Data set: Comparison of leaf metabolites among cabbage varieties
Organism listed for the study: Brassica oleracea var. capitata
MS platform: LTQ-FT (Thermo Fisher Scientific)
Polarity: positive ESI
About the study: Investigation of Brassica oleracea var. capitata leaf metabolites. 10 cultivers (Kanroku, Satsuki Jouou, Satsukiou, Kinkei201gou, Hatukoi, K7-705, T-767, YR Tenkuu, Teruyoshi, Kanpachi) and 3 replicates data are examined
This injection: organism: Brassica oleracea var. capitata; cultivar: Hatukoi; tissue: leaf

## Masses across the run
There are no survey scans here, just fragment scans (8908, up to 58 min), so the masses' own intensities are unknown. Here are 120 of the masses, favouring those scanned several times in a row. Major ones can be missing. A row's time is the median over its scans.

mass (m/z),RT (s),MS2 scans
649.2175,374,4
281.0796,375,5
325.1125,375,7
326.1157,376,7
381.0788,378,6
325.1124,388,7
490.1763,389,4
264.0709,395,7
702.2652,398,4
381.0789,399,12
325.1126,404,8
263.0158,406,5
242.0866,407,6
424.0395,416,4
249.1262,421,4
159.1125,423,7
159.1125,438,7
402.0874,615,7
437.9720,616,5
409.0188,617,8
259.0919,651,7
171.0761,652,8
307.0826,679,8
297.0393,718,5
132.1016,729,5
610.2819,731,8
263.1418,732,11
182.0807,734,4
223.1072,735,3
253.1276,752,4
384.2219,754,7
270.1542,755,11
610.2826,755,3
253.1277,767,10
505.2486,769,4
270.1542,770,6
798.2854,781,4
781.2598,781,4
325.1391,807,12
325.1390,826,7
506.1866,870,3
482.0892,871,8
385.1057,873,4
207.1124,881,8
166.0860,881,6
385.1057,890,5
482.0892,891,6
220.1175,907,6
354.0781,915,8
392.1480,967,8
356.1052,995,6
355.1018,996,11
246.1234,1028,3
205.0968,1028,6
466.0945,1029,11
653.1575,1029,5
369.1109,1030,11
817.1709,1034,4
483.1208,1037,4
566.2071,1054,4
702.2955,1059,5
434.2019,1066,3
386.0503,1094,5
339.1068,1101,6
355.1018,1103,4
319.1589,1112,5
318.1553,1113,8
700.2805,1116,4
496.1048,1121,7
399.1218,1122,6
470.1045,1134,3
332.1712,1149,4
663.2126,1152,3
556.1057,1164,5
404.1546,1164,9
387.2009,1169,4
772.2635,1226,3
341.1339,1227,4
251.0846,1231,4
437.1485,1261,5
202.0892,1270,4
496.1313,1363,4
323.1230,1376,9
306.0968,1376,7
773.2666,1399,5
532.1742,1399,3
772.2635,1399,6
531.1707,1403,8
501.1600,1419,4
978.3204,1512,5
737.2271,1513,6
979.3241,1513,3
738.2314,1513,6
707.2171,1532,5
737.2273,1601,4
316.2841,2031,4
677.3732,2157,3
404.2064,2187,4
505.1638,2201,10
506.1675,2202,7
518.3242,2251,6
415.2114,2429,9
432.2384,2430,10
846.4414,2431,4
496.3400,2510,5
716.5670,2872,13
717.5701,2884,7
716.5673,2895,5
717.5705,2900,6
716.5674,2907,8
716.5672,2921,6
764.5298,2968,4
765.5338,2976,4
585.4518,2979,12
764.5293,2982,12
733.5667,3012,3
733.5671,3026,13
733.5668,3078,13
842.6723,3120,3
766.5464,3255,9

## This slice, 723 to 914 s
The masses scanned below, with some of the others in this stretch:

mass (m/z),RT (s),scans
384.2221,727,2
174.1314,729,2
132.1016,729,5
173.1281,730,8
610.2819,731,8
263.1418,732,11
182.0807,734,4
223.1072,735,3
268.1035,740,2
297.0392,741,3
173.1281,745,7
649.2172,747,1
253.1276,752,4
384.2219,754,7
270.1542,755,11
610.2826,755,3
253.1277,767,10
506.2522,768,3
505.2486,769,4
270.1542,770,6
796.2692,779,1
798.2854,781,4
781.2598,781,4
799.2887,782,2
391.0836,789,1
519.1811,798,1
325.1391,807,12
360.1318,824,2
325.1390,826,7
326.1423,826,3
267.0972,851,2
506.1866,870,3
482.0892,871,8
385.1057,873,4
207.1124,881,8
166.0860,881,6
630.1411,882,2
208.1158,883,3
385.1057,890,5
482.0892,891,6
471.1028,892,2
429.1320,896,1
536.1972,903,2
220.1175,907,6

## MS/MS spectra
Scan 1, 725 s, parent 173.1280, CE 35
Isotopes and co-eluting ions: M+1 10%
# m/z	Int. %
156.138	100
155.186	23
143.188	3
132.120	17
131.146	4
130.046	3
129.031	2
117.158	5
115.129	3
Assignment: Ion formula C8H17N2O2+; adduct and structure open. This scan alone may not settle the call. Much of the strong signal is not assigned to this ion.

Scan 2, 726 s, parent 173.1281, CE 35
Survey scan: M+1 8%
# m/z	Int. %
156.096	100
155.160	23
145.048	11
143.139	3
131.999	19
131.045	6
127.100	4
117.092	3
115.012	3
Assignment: Ion formula C8H17N2O2+; adduct and structure open. This scan alone may not settle the call. Much of the strong signal is not assigned to this ion.

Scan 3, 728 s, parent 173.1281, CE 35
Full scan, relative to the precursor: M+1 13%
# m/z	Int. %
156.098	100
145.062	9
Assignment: Ion formula C8H17N2O2+; adduct and structure open. This scan alone may not settle the call.

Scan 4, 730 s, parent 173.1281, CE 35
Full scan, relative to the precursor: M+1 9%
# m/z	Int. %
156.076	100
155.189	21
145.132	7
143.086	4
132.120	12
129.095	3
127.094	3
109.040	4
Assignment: Tentative composition C8H17N2O2+. This scan alone may not settle the call. Much of the strong signal is not assigned to this ion.

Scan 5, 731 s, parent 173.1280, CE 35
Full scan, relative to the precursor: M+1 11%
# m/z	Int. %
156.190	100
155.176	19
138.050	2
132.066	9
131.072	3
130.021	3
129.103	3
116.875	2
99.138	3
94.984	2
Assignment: Tentative composition C8H17N2O2+. This scan alone may not settle the call. Much of the strong signal is not assigned to this ion.

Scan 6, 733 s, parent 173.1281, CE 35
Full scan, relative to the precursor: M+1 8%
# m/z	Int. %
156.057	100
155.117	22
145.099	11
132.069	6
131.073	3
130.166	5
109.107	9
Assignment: Tentative composition C8H17N2O2+. This scan alone may not settle the call. Much of the strong signal is not assigned to this ion.

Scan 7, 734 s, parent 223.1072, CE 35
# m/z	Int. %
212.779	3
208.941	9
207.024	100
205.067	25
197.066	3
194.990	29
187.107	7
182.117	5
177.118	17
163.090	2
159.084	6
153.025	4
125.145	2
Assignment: Tentative composition C11H15N2O3+. This ion alone may not settle the call. Much of the strong signal is not assigned to this ion.

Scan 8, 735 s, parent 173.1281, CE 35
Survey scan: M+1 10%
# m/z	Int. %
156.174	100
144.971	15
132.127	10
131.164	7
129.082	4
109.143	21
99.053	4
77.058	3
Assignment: Tentative composition C8H17N2O2+. This scan alone may not settle the call. Much of the strong signal is not assigned to this ion.

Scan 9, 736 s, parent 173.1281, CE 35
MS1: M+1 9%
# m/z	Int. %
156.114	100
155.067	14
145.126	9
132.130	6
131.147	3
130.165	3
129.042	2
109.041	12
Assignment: Tentative composition C8H17N2O2+. This scan alone may not settle the call. Much of the strong signal is not assigned to this ion.

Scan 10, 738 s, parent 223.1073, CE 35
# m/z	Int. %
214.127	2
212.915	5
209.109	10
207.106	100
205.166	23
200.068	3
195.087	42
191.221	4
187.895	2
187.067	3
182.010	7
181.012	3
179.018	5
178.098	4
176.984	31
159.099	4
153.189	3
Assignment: Ion formula C11H15N2O3+; adduct and structure open. This ion alone may not settle the call. Much of the strong signal is not assigned to this ion.

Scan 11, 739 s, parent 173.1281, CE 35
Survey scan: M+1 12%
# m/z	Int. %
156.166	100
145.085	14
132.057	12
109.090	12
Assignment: Ion formula C8H17N2O2+; adduct and structure open. This scan alone may not settle the call. Much of the strong signal is not assigned to this ion.

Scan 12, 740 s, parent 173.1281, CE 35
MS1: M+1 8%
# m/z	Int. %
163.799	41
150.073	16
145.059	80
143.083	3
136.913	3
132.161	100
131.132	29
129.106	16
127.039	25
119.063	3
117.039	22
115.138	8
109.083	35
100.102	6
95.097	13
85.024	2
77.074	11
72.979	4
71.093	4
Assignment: Ion formula C8H17N2O2+; adduct and structure open. This scan alone may not settle the call. Much of the strong signal is not assigned to this ion.

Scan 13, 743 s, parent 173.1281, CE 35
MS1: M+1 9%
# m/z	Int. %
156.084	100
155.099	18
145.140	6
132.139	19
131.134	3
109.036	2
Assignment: Ion formula C8H17N2O2+; adduct and structure open. This scan alone may not settle the call. Much of the strong signal is not assigned to this ion.

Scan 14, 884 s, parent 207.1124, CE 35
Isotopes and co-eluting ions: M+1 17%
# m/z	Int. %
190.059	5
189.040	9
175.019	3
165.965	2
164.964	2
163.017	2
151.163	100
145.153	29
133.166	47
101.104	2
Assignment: Tentative composition C11H15N2O2+. This ion alone may not settle the call. Much of the strong signal is not assigned to this ion.

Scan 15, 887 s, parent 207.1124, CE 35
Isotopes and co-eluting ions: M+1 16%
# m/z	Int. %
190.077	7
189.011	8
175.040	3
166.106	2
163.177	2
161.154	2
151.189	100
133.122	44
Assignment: Tentative composition C11H15N2O2+. This ion alone may not settle the call. Much of the strong signal is not assigned to this ion.

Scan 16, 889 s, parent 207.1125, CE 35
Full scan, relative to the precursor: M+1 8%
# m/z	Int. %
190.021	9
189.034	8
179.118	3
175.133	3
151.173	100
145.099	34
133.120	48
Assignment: Tentative composition C11H15N2O2+. This ion alone may not settle the call. Much of the strong signal is not assigned to this ion.

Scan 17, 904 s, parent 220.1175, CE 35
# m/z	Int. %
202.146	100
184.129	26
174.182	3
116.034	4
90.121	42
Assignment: Ion formula C9H18NO5+; adduct and structure open. This scan alone may not settle the call. Much of the strong signal is not assigned to this ion.

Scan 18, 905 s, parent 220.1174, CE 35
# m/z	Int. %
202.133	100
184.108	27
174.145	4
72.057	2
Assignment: Ion formula C9H18NO5+; adduct and structure open. This scan alone may not settle the call. Much of the strong signal is not assigned to this ion.

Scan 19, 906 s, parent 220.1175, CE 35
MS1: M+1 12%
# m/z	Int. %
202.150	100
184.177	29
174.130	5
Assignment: Ion formula C9H18NO5+; adduct and structure open. This scan alone may not settle the call. Much of the strong signal is not assigned to this ion.

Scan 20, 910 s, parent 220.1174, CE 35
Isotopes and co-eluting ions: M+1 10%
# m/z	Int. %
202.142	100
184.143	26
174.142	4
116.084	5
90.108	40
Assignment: Ion formula C9H18NO5+; adduct and structure open. This scan alone may not settle the call. Much of the strong signal is not assigned to this ion.

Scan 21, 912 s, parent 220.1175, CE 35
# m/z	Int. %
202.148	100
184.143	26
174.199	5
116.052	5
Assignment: Ion formula C9H18NO5+; adduct and structure open. This scan alone may not settle the call. Much of the strong signal is not assigned to this ion.

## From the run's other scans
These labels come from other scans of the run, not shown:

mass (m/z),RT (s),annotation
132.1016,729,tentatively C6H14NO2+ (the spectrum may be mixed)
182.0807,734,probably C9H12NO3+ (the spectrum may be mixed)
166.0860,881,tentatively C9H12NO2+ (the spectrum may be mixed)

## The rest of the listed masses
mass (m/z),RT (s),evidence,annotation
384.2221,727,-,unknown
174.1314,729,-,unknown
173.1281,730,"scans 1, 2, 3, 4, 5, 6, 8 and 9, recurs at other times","probably C8H17N2O2+ (the spectrum may be mixed) (perhaps background, or a peak's tail)"
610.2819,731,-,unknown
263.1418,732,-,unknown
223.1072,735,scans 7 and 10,tentatively C11H15N2O3+ (the spectrum may be mixed)
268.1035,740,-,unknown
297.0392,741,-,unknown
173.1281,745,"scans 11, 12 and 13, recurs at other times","probably C8H17N2O2+ (the spectrum may be mixed) (perhaps background, or a peak's tail)"
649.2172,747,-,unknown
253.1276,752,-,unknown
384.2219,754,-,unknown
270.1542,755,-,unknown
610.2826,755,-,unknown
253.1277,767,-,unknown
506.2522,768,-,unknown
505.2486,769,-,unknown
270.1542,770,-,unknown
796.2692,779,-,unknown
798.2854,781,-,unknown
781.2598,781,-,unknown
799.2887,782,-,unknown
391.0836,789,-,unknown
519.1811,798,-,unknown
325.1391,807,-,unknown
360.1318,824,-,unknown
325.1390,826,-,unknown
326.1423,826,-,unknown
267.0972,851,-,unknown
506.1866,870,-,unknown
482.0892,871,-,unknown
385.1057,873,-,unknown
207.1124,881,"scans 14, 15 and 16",tentatively C11H15N2O2+ (the spectrum may be mixed)
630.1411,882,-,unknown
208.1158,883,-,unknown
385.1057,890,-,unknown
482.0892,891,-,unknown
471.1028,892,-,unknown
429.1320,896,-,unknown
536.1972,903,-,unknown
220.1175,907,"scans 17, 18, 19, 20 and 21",probably C9H18NO5+ (the spectrum may be mixed)